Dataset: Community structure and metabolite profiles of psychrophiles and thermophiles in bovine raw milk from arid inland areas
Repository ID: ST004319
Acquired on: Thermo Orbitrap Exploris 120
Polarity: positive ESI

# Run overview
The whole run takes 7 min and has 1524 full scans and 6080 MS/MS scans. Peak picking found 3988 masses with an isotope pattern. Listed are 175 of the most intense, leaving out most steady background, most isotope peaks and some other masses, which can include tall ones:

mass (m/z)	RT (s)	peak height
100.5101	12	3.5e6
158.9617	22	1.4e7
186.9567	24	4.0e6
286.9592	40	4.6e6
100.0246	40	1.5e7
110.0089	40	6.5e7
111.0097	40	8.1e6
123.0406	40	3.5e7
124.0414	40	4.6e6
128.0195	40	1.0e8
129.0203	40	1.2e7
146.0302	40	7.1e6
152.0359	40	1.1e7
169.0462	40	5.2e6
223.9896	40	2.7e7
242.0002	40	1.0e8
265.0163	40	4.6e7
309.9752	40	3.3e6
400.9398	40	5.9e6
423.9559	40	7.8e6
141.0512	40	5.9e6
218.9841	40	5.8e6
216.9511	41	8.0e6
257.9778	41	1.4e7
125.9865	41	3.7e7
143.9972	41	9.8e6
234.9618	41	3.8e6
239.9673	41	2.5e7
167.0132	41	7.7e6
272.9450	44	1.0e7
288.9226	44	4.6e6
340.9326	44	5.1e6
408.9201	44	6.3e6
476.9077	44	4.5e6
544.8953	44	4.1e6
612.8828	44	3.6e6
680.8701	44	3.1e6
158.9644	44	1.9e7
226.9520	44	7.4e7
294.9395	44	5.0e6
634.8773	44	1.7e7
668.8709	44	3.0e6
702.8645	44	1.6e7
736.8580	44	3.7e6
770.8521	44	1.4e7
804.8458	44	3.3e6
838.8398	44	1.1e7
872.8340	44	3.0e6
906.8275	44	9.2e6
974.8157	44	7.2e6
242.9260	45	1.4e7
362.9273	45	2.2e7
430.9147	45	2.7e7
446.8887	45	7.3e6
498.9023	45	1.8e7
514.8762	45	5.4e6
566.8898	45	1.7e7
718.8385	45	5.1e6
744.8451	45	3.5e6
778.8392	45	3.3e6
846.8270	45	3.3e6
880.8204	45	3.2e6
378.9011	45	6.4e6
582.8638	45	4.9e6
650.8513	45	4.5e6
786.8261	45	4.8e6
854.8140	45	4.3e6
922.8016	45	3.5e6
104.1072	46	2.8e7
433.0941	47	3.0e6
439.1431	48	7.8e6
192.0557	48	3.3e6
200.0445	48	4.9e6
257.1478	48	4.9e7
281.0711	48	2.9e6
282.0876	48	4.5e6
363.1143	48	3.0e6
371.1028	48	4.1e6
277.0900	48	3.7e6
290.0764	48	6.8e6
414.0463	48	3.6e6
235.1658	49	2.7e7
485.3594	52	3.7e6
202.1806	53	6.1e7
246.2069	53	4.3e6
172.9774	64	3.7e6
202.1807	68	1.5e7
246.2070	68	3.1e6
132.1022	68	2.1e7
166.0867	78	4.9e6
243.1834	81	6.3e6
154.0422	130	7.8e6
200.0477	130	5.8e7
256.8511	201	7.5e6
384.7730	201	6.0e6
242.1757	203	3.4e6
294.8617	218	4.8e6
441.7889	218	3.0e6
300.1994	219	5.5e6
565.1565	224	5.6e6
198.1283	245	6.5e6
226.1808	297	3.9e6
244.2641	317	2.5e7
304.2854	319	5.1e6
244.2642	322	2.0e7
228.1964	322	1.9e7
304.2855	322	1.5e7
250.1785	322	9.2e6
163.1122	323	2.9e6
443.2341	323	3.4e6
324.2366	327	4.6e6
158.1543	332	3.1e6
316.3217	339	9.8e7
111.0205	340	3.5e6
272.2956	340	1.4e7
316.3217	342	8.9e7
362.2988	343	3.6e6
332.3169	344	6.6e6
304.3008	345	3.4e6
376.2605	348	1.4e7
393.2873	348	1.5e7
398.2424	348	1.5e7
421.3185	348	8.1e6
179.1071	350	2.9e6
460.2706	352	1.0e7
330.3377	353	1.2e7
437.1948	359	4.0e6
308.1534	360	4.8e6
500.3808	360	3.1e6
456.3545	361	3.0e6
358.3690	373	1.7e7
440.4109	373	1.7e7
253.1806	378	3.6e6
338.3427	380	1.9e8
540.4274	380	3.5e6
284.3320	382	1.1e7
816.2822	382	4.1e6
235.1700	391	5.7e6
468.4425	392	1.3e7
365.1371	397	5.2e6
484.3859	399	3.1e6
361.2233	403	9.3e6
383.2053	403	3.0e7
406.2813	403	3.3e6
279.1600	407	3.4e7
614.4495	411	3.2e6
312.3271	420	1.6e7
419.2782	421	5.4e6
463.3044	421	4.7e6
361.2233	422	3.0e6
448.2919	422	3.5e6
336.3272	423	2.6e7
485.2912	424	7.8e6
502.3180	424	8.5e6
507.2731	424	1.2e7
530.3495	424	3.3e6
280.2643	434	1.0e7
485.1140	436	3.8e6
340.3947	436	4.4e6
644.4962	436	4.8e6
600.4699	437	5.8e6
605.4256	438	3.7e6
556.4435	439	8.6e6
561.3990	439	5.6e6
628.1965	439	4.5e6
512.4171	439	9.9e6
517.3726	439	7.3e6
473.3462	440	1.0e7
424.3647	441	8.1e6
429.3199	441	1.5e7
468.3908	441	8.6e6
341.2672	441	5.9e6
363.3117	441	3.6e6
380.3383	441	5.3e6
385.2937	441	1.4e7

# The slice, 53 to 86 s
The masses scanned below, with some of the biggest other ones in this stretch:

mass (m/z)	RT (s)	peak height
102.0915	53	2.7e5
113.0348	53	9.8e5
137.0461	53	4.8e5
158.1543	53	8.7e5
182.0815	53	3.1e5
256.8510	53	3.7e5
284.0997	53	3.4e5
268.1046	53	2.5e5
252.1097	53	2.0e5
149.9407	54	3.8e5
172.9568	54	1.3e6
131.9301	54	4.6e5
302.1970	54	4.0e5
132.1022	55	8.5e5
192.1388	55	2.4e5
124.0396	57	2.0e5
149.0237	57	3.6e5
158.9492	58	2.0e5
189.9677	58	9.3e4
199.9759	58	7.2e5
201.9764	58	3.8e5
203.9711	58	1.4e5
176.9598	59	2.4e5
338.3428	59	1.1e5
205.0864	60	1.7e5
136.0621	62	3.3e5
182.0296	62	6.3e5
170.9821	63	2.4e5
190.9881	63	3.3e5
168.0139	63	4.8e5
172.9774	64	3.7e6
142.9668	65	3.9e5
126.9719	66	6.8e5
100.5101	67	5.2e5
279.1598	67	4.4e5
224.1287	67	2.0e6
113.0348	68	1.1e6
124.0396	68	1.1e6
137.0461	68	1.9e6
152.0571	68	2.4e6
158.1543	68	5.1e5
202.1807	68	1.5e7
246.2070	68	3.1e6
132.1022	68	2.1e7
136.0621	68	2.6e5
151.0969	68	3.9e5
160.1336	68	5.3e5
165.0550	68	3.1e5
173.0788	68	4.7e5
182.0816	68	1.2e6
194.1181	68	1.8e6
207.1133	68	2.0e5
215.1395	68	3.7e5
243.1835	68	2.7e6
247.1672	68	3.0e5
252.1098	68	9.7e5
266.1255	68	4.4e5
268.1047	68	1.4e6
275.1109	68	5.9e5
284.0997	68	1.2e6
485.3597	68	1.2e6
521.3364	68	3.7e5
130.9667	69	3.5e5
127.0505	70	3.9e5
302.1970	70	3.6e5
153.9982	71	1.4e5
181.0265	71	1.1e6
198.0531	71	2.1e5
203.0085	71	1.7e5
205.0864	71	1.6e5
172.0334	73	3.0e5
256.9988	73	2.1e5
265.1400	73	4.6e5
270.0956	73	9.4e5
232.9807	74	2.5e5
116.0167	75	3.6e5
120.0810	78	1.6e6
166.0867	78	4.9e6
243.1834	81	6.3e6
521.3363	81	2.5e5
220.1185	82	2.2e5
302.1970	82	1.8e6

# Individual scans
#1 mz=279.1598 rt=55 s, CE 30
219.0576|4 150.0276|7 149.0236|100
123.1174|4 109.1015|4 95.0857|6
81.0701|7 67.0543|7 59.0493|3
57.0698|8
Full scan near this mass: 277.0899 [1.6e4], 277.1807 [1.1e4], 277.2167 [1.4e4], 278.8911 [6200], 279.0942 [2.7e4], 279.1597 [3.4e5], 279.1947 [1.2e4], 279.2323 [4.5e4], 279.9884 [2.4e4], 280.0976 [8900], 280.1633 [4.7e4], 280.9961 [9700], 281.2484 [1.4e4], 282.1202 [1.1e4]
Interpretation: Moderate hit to Dibutyl phthalate, CCCCOC(=O)c1ccccc1C(=O)OCCCC; C16H22O4 as [M+H]+. The formula is firmer than the structure. The spectrum does not separate it from Diisobutyl phthalate (CC(C)COC(=O)c1ccccc1C(=O)OCC(C)C). Class: Benzenoids > Benzene and substituted derivatives.

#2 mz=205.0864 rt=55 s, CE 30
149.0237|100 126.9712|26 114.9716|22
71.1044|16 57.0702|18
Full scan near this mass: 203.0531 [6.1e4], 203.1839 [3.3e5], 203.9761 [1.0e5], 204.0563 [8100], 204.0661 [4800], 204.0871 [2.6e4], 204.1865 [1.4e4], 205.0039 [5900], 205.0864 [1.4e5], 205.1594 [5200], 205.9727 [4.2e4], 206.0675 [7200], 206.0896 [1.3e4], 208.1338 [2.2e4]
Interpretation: Composition C12H13O3+; not identified further. (p = 0.92)

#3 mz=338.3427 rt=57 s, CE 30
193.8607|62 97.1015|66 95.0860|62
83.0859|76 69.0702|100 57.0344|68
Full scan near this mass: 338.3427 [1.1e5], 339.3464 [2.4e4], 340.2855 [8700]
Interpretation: Composition C22H44NO+; not identified further. (p = 1.00)

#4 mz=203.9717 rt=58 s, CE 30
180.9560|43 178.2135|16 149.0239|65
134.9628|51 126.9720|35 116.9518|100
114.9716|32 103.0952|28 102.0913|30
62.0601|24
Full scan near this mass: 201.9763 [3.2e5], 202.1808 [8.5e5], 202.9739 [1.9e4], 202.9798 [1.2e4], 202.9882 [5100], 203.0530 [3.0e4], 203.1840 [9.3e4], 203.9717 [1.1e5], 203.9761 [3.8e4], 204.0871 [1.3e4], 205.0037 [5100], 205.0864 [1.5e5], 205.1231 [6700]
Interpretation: Likely inorganic or metal-containing ion. (p = 0.80) The spectrum may be mixed.

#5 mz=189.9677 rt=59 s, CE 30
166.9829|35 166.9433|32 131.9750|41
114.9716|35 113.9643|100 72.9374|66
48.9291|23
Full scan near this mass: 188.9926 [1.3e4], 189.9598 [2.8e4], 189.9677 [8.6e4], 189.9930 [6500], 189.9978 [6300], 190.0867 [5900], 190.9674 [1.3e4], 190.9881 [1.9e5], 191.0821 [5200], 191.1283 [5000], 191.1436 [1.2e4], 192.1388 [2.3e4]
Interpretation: Likely inorganic or metal-containing ion. (p = 0.80)

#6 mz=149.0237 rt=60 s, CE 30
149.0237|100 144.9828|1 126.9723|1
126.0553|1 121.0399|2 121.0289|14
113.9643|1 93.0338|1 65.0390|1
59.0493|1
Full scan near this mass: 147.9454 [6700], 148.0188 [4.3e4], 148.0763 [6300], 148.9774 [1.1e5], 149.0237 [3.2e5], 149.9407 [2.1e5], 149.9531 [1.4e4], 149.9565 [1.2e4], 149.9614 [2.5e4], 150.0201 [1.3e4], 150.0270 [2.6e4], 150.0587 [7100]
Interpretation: Composition C8H5O3+; not identified further. Possibly formed in the source. (p = 1.00)

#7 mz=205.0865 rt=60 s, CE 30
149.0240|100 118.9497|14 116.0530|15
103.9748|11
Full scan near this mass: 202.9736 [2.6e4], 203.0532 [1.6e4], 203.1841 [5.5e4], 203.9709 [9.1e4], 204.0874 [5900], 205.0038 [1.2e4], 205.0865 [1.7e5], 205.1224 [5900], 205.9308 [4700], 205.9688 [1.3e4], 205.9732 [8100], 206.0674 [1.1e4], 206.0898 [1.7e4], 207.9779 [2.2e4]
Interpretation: Composition C12H13O3+; not identified further. (p = 0.92)

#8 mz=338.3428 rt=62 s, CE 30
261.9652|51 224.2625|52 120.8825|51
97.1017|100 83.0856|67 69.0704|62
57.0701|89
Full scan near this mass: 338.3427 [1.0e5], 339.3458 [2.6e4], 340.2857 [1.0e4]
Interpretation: Composition C22H44NO+; not identified further. (p = 0.95)

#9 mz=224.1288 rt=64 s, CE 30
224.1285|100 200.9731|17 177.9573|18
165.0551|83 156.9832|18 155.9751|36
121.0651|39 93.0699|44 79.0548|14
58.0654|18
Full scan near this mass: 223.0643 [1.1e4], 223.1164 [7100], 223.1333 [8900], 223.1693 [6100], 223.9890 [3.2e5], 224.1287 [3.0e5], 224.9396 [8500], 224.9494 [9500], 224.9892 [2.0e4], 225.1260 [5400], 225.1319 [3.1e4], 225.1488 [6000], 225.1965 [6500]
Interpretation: Composition C12H18NO3+; not identified further. (p = 1.00)

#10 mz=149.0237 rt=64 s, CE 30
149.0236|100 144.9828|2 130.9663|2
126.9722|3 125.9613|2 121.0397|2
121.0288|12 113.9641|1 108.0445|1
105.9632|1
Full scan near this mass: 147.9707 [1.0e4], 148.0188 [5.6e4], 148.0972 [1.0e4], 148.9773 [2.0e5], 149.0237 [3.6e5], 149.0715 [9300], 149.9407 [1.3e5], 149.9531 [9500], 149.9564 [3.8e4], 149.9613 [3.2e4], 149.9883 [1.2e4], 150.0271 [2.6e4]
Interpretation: Composition C8H5O3+; not identified further. Possibly formed in the source. (p = 1.00)

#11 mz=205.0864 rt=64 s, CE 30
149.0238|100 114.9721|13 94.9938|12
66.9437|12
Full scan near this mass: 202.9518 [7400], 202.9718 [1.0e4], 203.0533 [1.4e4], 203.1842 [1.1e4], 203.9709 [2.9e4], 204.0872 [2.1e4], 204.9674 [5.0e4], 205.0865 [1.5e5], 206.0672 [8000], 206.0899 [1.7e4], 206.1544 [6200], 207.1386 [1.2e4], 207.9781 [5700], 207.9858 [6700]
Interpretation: Composition C12H13O3+; not identified further. (p = 0.92).
Chance of each structure for C12H14O4 [M+H-H2O]+: Monobutyl phthalate, CCCCOC(=O)c1ccccc1C(=O)O 0.11; not listed 0.89

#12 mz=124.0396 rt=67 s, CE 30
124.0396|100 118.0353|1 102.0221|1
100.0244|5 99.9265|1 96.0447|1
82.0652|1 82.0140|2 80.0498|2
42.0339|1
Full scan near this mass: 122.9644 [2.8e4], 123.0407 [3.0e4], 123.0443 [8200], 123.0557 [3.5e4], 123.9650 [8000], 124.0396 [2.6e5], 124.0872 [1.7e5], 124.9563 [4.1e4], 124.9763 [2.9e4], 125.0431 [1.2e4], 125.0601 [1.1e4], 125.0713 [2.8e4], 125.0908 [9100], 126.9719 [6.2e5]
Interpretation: Neutral losses: CO to 96.0447, CO2 to 80.0498. Likely formula C6H5NO2 ([M+H]+, ion C6H6NO2+).

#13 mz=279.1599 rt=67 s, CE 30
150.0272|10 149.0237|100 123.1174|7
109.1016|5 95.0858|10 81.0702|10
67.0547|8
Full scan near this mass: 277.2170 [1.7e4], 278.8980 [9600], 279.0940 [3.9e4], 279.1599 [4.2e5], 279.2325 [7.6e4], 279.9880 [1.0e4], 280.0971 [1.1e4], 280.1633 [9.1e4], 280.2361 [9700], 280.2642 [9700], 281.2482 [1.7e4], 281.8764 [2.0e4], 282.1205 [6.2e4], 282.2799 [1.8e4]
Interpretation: Level 2: Dibutyl phthalate | C16H22O4 | [M+H]+ | CCCCOC(=O)c1ccccc1C(=O)OCCCC A positional isomer or stereoisomer could give the same spectrum. Class: Benzene and substituted derivatives.

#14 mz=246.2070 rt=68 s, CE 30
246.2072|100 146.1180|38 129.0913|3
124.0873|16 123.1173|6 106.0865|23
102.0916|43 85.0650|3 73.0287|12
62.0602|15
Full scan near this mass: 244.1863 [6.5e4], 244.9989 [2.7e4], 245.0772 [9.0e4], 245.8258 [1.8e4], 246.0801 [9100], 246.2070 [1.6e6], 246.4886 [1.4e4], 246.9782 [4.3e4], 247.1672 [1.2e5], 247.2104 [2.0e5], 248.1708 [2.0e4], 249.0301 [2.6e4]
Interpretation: Composition C13H28NO3+; not identified further. (p = 1.00)

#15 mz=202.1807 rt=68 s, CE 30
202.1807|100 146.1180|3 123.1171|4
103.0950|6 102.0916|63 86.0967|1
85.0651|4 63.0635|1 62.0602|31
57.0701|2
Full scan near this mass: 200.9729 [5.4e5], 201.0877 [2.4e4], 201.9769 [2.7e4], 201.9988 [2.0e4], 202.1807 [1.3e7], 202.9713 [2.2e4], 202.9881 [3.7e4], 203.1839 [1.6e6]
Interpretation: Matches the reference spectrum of 4-Hydroxy-1-(2-hydroxyethyl)-2,2,6,6-tetramethylpiperidine. Formula C11H23NO2, ion [M+H]+, structure CC1(C)CC(O)CC(C)(C)N1CCO.

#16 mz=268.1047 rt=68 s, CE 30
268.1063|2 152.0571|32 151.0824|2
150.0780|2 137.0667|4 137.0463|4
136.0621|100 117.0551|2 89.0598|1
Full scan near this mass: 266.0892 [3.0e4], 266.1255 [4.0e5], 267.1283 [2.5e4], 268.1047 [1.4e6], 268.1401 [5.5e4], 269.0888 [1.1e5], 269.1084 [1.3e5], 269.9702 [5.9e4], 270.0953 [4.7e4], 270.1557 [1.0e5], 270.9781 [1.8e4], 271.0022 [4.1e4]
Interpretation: Neutral losses: C5H8O4 to 136.0621. Tentatively Adenosine, Nc1ncnc2c1ncn2C1OC(CO)C(O)C1O (C10H13N5O4, [M+H]+). (p = 0.67). Likely class: Purine nucleosides.
Chance of each structure for C10H13N5O4 [M+H]+: Adenosine, Nc1ncnc2c1ncn2C1OC(CO)C(O)C1O 0.67; not listed 0.33

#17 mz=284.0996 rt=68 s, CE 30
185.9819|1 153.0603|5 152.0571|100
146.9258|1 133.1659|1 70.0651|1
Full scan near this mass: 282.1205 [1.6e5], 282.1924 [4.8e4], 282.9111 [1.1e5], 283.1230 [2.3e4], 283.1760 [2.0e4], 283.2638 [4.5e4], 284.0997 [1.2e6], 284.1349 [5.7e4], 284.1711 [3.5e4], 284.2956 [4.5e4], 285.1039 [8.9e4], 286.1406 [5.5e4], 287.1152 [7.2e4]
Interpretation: Neutral losses: C5H8O4 to 152.0571. Tentatively Guanosine, Nc1nc2c(ncn2C2OC(CO)C(O)C2O)c(=O)[nH]1 or a related isomer (C10H13N5O5, [M+H]+). (p = 0.51). Likely class: Purine nucleosides.
Chance of each structure for C10H13N5O5 [M+H]+: Guanosine, Nc1nc2c(ncn2C2OC(CO)C(O)C2O)c(=O)[nH]1 0.23; Nc1c2ncn(C3OC(CO)C(O)C3O)c2nc[n+]1[O-] 0.05; Crotonoside, Nc1nc(O)nc2c1ncn2C1OC(CO)C(O)C1O 0.03; not listed 0.69

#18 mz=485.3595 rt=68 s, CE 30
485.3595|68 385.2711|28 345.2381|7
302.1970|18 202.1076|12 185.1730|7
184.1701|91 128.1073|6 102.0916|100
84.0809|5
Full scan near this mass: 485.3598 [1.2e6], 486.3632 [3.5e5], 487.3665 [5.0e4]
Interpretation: Likely formula C26H48N2O6 ([M+H]+, ion C26H49N2O6+). (p = 0.98). Likely class: Piperidines.
Chance of each structure for C26H48N2O6 [M+H]+: CC1(C)CC(OC(=O)CCC(=O)OC2CC(C)(C)N(CCO)C(C)(C)C2)CC(C)(C)N1CCO 0.49; CCON1C(C)(C)CC(OC(=O)CCC(=O)OC2CC(C)(C)N(OCC)C(C)(C)C2)CC1(C)C 0.05; not listed 0.46

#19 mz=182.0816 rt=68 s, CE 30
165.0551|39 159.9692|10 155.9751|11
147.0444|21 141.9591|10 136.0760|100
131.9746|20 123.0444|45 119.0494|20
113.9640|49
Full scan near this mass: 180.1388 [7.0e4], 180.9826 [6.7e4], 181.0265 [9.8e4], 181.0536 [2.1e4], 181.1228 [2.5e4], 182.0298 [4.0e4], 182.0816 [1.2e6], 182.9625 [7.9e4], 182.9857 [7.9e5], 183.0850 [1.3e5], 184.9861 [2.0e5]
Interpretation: Neutral losses: NH3 to 165.0551, H2O + NH3 to 147.0444, CH2O2 to 136.0760. By mass alone: 136.0760 C8H10NO+, 123.0444 C7H7O2+. No confident formula. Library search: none.

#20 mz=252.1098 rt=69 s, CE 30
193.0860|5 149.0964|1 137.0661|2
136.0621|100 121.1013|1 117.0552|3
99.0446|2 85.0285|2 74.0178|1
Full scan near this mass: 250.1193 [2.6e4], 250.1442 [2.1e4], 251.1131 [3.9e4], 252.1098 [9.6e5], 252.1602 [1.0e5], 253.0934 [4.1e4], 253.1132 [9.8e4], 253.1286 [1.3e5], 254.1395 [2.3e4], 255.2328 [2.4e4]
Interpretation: Tentatively Deoxyadenosine, Nc1ncnc2c1ncn2C1CC(O)C(CO)O1 (C10H13N5O3, [M+H]+). (p = 0.56).
Chance of each structure for C10H13N5O3 [M+H]+: Deoxyadenosine, Nc1ncnc2c1ncn2C1CC(O)C(CO)O1 0.56; 5'-deoxyadenosine, CC1OC(n2cnc3c(N)ncnc32)C(O)C1O 0.05; not listed 0.39

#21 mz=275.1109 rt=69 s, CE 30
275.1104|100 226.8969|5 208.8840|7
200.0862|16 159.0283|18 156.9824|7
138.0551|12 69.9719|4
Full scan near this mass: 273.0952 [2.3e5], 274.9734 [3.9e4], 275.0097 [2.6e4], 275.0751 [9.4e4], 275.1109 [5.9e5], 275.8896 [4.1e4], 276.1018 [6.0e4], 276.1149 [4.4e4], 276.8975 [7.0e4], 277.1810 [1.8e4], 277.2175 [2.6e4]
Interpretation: Composition C10H20NaO7+; not identified further. This ion alone may not settle the call.

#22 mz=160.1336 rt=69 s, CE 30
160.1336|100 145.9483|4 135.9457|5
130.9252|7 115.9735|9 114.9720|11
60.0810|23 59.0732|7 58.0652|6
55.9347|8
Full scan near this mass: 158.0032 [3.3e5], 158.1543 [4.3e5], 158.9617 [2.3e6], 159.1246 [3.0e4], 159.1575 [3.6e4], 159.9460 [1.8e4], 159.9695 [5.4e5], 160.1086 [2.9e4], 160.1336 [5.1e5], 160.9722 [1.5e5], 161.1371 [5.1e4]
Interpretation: Composition C8H18NO2+; not identified further. The spectrum may be mixed.

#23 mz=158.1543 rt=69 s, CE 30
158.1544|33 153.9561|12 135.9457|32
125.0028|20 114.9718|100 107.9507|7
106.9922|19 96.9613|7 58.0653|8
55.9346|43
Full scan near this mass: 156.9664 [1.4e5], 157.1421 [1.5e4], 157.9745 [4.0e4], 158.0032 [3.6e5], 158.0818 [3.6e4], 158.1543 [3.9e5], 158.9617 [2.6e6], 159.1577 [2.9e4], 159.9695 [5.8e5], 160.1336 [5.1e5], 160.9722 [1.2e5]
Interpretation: Ion formula probably C9H20NO+. Some main peaks are unassigned, so the spectrum may be mixed. The spectrum may be mixed.

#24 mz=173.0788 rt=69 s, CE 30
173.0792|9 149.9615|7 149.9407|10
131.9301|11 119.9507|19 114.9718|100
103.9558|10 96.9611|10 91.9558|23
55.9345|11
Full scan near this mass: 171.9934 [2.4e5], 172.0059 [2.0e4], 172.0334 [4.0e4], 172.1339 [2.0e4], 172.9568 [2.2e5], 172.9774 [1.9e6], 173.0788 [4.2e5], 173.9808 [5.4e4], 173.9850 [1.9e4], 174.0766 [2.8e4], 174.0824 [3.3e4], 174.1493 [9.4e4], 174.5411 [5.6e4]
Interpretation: Composition C6H14NaO4+; not identified further. This ion alone may not settle the call. Some main peaks are unassigned, so the spectrum may be mixed. The spectrum may be mixed.

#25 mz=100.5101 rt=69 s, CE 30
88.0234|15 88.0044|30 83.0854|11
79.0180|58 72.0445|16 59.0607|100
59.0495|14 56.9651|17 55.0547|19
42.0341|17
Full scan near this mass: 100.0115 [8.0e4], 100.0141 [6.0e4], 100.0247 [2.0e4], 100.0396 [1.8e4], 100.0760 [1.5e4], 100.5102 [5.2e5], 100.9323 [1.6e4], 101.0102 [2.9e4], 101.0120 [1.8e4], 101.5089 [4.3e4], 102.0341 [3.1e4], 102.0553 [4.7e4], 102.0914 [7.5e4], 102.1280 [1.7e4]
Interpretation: No confident formula. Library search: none.

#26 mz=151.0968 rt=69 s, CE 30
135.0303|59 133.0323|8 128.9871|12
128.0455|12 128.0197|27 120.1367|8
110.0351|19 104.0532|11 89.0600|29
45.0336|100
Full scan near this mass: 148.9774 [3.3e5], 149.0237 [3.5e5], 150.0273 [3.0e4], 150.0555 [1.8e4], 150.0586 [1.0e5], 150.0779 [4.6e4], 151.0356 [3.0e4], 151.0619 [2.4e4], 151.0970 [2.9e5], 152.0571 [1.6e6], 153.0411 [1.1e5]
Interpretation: Likely formula C6H14O4 ([M+H]+, ion C6H15O4+).

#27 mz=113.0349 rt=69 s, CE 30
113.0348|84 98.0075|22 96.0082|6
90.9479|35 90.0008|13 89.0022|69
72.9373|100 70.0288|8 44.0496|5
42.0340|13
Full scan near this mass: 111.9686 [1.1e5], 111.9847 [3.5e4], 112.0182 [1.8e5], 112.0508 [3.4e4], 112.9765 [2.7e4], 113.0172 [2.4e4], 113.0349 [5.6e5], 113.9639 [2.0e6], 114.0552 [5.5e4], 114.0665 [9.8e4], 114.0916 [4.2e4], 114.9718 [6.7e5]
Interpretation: Composition C4H5N2O2+; not identified further. Some main peaks are unassigned, so the spectrum may be mixed.

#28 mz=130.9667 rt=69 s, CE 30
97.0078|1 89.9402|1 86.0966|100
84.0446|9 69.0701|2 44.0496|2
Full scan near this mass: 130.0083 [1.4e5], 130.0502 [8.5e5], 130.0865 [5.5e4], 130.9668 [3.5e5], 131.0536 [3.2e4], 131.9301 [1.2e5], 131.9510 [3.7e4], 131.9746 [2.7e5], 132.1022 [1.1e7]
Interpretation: Reads as iron adduct ion (FeC2H5NO2+). A better scan would help confirm this. (p = 0.95)

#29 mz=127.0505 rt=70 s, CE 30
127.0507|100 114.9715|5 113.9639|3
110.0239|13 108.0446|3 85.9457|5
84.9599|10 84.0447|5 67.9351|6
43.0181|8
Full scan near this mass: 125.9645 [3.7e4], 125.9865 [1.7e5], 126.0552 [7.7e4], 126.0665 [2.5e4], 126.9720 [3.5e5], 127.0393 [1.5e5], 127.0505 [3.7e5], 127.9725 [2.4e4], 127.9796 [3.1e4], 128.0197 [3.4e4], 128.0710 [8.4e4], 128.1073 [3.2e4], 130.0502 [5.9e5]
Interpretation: Neutral losses: NH3 to 110.0239, HNCO to 84.0447. Likely formula C5H6N2O2 ([M+H]+, ion C5H7N2O2+). The spectrum may be mixed.

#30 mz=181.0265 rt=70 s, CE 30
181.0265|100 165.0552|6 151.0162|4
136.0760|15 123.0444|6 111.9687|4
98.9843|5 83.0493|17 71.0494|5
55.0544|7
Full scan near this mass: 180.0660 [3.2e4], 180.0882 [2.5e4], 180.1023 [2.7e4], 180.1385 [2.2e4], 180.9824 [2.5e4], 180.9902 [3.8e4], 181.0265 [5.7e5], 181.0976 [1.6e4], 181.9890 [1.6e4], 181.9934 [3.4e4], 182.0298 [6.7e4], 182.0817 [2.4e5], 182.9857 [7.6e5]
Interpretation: Neutral losses: CH2O to 151.0162, H3PO4 to 83.0493. Ion formula probably C5H10O5P+.

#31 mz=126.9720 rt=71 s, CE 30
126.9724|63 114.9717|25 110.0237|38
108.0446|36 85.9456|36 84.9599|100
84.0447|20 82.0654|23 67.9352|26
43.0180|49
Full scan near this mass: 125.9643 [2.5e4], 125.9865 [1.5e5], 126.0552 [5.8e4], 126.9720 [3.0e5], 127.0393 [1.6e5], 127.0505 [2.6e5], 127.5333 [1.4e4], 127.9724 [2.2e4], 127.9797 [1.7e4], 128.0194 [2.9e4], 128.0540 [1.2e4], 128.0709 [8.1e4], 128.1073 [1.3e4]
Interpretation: Likely inorganic or metal-containing ion. A better scan would help confirm this. (p = 0.78) The spectrum may be mixed.

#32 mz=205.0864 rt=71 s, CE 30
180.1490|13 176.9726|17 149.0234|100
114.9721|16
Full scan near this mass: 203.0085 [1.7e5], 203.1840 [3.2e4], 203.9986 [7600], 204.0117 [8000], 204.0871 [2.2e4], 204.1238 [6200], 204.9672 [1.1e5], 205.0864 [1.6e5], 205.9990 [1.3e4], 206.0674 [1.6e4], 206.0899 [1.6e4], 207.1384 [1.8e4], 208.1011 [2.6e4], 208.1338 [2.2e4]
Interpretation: Composition C12H13O3+; not identified further. (p = 0.92)

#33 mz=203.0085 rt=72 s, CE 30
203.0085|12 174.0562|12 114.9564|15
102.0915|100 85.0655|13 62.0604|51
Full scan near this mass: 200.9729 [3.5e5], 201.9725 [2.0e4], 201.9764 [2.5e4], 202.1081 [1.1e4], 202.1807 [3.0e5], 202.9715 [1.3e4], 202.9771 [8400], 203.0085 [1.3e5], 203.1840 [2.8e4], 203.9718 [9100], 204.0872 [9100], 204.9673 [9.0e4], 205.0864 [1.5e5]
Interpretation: Comes out with scan 30, and the two masses fit one molecule, C5H9O5P, as [M+H]+ there and [M+Na]+ here. So this ion is probably C5H9NaO5P+.

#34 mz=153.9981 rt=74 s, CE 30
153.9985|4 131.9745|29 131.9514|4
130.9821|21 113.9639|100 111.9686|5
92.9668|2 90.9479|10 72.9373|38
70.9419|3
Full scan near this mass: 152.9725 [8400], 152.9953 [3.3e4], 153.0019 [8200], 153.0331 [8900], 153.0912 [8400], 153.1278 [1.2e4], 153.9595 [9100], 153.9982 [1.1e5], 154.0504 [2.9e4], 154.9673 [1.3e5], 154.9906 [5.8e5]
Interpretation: Likely inorganic or metal-containing ion. (p = 0.80)

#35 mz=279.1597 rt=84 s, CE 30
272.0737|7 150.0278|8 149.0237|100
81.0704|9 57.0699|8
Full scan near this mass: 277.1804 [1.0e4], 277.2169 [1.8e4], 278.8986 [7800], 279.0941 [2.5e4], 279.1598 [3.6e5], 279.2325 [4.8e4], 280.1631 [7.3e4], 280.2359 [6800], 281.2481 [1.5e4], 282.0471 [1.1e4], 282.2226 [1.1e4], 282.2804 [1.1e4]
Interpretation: Likely formula C16H22O4 ([M+H]+, ion C16H23O4+). (p = 0.78) Likely class: Benzene and substituted derivatives.

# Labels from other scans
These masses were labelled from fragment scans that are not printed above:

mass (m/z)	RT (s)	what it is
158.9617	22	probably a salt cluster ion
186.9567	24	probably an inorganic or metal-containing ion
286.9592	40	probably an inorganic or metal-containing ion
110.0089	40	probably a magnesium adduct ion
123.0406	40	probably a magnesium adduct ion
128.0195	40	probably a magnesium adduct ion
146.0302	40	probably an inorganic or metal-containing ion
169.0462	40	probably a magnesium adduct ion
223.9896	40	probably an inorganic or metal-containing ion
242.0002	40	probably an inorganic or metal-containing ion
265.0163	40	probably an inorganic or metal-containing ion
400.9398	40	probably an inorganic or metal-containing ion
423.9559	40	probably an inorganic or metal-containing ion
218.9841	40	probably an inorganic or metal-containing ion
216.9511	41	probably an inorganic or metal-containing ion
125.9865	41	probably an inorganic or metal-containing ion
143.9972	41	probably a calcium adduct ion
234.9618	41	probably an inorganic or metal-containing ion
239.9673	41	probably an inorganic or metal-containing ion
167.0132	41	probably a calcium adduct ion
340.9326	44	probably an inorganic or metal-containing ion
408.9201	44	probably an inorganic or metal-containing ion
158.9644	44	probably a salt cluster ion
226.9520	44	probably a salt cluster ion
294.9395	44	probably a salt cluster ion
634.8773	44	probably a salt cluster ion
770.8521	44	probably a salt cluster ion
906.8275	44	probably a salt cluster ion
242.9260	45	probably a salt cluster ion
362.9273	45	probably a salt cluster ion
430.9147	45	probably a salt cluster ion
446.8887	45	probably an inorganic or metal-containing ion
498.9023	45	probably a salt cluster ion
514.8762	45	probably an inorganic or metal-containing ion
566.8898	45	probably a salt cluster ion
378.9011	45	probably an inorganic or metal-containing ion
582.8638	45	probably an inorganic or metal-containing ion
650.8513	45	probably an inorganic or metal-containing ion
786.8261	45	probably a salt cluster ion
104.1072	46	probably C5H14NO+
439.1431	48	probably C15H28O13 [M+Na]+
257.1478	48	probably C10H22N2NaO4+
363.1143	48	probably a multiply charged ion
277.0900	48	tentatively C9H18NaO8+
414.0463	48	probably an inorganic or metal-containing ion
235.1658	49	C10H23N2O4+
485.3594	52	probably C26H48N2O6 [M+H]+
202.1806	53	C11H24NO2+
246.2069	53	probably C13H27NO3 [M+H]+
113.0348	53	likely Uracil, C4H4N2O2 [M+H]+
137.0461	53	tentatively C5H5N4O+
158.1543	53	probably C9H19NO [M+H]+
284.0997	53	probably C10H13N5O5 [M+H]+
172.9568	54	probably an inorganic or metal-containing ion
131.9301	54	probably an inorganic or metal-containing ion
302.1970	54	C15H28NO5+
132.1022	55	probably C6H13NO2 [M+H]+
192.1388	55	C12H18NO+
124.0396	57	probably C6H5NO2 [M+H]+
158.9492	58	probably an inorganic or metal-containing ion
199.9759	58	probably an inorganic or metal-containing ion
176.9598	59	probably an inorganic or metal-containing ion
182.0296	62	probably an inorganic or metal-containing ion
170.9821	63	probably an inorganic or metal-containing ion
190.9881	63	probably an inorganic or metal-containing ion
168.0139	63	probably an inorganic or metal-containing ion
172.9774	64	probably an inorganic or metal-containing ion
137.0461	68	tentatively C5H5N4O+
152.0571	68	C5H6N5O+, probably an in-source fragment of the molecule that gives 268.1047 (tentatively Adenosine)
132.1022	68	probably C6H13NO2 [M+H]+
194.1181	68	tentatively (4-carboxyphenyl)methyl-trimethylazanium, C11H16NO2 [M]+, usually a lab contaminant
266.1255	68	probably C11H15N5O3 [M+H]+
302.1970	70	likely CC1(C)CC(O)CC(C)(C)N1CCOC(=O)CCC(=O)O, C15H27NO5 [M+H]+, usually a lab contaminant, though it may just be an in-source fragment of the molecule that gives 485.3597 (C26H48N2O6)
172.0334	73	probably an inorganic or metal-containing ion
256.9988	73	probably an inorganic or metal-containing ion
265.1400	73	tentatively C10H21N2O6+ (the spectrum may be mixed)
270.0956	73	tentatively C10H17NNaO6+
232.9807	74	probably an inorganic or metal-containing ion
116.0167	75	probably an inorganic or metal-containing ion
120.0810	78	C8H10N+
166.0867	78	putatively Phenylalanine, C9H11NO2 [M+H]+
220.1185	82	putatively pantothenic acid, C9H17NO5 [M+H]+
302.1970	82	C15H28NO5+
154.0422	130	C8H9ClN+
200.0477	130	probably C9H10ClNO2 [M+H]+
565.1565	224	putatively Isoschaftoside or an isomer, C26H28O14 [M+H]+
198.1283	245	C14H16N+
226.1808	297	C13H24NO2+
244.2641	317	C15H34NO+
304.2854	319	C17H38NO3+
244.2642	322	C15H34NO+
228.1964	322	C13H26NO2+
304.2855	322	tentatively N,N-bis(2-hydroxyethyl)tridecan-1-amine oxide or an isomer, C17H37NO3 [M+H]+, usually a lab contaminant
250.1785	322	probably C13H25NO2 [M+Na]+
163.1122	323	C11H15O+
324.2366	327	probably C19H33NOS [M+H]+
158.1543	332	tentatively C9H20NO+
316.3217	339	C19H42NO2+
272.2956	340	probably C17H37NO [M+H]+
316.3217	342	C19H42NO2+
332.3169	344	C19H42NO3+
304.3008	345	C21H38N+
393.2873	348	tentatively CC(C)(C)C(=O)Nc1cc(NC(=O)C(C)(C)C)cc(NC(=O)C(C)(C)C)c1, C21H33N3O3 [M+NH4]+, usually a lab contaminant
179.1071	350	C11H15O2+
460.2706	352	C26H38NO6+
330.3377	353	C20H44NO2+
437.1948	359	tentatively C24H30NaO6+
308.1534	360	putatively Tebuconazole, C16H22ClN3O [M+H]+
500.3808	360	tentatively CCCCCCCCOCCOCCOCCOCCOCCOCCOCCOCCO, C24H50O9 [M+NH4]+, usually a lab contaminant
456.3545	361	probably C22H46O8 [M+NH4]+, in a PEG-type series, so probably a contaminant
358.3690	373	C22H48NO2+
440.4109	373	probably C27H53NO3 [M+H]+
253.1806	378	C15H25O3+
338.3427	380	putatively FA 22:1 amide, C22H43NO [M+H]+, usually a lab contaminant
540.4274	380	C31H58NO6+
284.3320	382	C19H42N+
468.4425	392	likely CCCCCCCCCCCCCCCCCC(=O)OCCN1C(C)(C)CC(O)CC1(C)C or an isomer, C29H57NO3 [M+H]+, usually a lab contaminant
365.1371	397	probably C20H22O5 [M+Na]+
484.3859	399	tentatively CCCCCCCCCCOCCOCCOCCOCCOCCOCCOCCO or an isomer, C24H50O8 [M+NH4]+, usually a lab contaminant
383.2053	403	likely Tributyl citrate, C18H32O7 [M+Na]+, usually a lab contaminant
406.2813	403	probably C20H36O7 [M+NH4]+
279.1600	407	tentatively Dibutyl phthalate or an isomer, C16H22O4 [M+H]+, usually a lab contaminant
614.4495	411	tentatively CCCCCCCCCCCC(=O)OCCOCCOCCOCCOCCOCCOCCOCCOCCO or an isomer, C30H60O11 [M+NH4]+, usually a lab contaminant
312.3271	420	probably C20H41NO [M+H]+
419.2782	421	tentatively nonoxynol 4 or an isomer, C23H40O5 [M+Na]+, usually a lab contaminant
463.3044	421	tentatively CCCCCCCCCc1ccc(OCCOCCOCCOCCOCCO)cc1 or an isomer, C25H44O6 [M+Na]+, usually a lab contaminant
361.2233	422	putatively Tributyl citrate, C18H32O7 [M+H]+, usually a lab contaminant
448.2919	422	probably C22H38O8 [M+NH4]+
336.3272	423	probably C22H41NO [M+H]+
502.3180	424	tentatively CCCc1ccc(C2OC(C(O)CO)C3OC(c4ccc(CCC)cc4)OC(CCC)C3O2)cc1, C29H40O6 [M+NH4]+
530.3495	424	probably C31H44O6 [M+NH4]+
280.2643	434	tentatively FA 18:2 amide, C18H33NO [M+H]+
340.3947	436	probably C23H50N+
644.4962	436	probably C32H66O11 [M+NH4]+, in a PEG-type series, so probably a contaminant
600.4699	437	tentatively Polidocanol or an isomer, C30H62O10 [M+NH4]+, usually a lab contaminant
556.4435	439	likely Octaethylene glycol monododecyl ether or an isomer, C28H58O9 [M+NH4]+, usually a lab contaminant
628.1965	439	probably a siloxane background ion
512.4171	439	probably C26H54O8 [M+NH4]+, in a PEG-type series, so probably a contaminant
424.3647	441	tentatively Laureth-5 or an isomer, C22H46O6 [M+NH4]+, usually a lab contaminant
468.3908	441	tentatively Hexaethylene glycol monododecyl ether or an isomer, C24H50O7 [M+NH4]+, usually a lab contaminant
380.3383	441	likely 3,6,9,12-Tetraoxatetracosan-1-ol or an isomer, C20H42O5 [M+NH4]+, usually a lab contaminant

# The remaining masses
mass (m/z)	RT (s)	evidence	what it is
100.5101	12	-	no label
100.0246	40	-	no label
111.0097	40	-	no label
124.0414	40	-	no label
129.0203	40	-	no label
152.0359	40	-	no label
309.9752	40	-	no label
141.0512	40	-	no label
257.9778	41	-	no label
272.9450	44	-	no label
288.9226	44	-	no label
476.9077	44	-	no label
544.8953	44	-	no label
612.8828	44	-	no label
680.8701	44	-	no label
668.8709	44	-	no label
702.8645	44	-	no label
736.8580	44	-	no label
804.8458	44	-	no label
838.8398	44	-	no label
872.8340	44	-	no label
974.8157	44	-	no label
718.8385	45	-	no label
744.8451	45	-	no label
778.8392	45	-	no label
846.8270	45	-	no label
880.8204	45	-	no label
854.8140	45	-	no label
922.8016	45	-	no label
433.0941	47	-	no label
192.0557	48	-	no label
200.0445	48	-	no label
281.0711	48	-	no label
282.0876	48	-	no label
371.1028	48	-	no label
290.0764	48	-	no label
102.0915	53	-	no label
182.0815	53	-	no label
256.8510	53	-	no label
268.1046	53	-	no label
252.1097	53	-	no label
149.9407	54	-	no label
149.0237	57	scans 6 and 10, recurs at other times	C8H5O3+ (perhaps background, or a peak's tail)
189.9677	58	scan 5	probably an inorganic or metal-containing ion
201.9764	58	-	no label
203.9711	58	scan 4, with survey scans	probably an isotope peak of 201.9764
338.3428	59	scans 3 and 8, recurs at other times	C22H44NO+ (perhaps background, or a peak's tail)
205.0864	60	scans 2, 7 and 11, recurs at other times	C12H13O3+ (perhaps background, or a peak's tail)
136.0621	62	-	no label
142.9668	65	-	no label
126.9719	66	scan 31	probably an inorganic or metal-containing ion
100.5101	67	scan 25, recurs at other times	no label (perhaps background, or a peak's tail)
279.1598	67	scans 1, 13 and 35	putatively Dibutyl phthalate or an isomer, C16H22O4 [M+H]+, usually a lab contaminant
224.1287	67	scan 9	C12H18NO3+
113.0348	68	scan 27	probably C4H5N2O2+ (the spectrum may be mixed)
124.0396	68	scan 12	probably C6H5NO2 [M+H]+
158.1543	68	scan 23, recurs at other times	tentatively C9H20NO+ (the spectrum may be mixed) (perhaps background, or a peak's tail)
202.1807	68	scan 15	putatively 4-Hydroxy-1-(2-hydroxyethyl)-2,2,6,6-tetramethylpiperidine, C11H23NO2 [M+H]+, usually a lab contaminant
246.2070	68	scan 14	C13H28NO3+
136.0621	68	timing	probably an in-source fragment of the molecule that gives 268.1047 (tentatively Adenosine)
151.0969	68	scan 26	probably C6H14O4 [M+H]+
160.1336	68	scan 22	probably C8H18NO2+ (the spectrum may be mixed)
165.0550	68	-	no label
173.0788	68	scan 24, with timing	probably [M+Na]+ of the molecule that gives 151.0969 (C6H14O4)
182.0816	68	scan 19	no label
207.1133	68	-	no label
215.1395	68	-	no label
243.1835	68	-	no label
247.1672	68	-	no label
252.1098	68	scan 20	tentatively Deoxyadenosine, C10H13N5O3 [M+H]+
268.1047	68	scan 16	tentatively Adenosine, C10H13N5O4 [M+H]+
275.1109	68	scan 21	probably C10H20NaO7+
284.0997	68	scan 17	tentatively Guanosine or an isomer, C10H13N5O5 [M+H]+
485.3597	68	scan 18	probably C26H48N2O6 [M+H]+
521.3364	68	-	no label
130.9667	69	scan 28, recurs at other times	probably an iron adduct ion (perhaps background, or a peak's tail)
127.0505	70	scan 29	probably C5H6N2O2 [M+H]+ (the spectrum may be mixed)
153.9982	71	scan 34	probably an inorganic or metal-containing ion
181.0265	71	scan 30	tentatively C5H10O5P+, which with 203.0085 and 198.0531 fits [M+H]+ of C5H9O5P
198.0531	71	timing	probably [M+NH4]+ of the molecule that gives 181.0265 (tentatively C5H9O5P)
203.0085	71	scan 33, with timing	probably [M+Na]+ of the molecule that gives 181.0265 (tentatively C5H9O5P)
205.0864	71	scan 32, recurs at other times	C12H13O3+ (perhaps background, or a peak's tail)
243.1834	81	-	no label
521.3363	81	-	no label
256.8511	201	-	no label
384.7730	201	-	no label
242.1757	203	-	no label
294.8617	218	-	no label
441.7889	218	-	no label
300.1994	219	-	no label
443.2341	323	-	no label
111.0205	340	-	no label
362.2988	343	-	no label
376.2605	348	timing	probably [M+H]+ of the molecule that gives 393.2873 (C21H33N3O3), usually a lab contaminant
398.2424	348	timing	probably [M+Na]+ of the molecule that gives 393.2873 (C21H33N3O3), usually a lab contaminant
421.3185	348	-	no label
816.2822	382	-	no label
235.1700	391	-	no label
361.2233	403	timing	probably [M+H]+ of the molecule that gives 383.2053 (likely Tributyl citrate), usually a lab contaminant
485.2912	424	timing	probably [M+H]+ of the molecule that gives 502.3180 (C29H40O6)
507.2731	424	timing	probably [M+Na]+ of the molecule that gives 502.3180 (C29H40O6)
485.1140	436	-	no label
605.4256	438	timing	probably [M+Na]+ of the molecule that gives 600.4699 (tentatively Polidocanol or an isomer), usually a lab contaminant
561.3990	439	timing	probably [M+Na]+ of the molecule that gives 556.4435 (likely Octaethylene glycol monododecyl ether or an isomer), usually a lab contaminant
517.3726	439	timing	probably [M+Na]+ of the molecule that gives 512.4171 (C26H54O8), in a PEG-type series, so probably a contaminant
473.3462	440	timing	probably [M+Na]+ of the molecule that gives 468.3908 (tentatively Hexaethylene glycol monododecyl ether or an isomer), usually a lab contaminant
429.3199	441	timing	probably [M+Na]+ of the molecule that gives 424.3647 (tentatively Laureth-5 or an isomer), usually a lab contaminant
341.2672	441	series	probably an ethoxylated polymer, one of a series 44.026 Da apart in neutral mass
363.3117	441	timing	probably [M+H]+ of the molecule that gives 380.3383 (likely 3,6,9,12-Tetraoxatetracosan-1-ol or an isomer), usually a lab contaminant
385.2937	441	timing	probably [M+Na]+ of the molecule that gives 380.3383 (likely 3,6,9,12-Tetraoxatetracosan-1-ol or an isomer), usually a lab contaminant

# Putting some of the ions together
- At 68 s, 3 masses probably come from one molecule, tentatively Adenosine (C10H13N5O4): 268.1047 [M+H]+, 136.0621 fragment and 152.0571 fragment.
- At 68 s, 2 masses probably come from one molecule, C6H14O4: 151.0969 [M+H]+ and 173.0788 [M+Na]+.
- At 71 s, 3 masses probably come from one molecule, C5H9O5P: 181.0265 [M+H]+, 203.0085 [M+Na]+ and 198.0531 [M+NH4]+.
- At 348 s, 3 masses probably come from one molecule, tentatively CC(C)(C)C(=O)Nc1cc(NC(=O)C(C)(C)C)cc(NC(=O)C(C)(C)C)c1 (C21H33N3O3), usually a lab contaminant: 393.2873 [M+NH4]+, 376.2605 [M+H]+ and 398.2424 [M+Na]+.
- At 403 s, 2 masses probably come from one molecule, likely Tributyl citrate (C18H32O7), usually a lab contaminant: 383.2053 [M+Na]+ and 361.2233 [M+H]+.
- At 424 s, 3 masses probably come from one molecule, tentatively CCCc1ccc(C2OC(C(O)CO)C3OC(c4ccc(CCC)cc4)OC(CCC)C3O2)cc1 (C29H40O6): 502.3180 [M+NH4]+, 485.2912 [M+H]+ and 507.2731 [M+Na]+.
- At 437 s, 2 masses probably come from one molecule, tentatively Polidocanol or an isomer (C30H62O10), usually a lab contaminant: 600.4699 [M+NH4]+ and 605.4256 [M+Na]+.
- At 439 s, 2 masses probably come from one molecule, likely Octaethylene glycol monododecyl ether or an isomer (C28H58O9), usually a lab contaminant: 556.4435 [M+NH4]+ and 561.3990 [M+Na]+.
- At 439 s, 2 masses probably come from one molecule, C26H54O8, in a PEG-type series, so probably a contaminant: 512.4171 [M+NH4]+ and 517.3726 [M+Na]+.
- At 441 s, 2 masses probably come from one molecule, tentatively Hexaethylene glycol monododecyl ether or an isomer (C24H50O7), usually a lab contaminant: 468.3908 [M+NH4]+ and 473.3462 [M+Na]+.
- At 441 s, 2 masses probably come from one molecule, tentatively Laureth-5 or an isomer (C22H46O6), usually a lab contaminant: 424.3647 [M+NH4]+ and 429.3199 [M+Na]+.
- At 441 s, 3 masses probably come from one molecule, likely 3,6,9,12-Tetraoxatetracosan-1-ol or an isomer (C20H42O5), usually a lab contaminant: 380.3383 [M+NH4]+, 363.3117 [M+H]+ and 385.2937 [M+Na]+.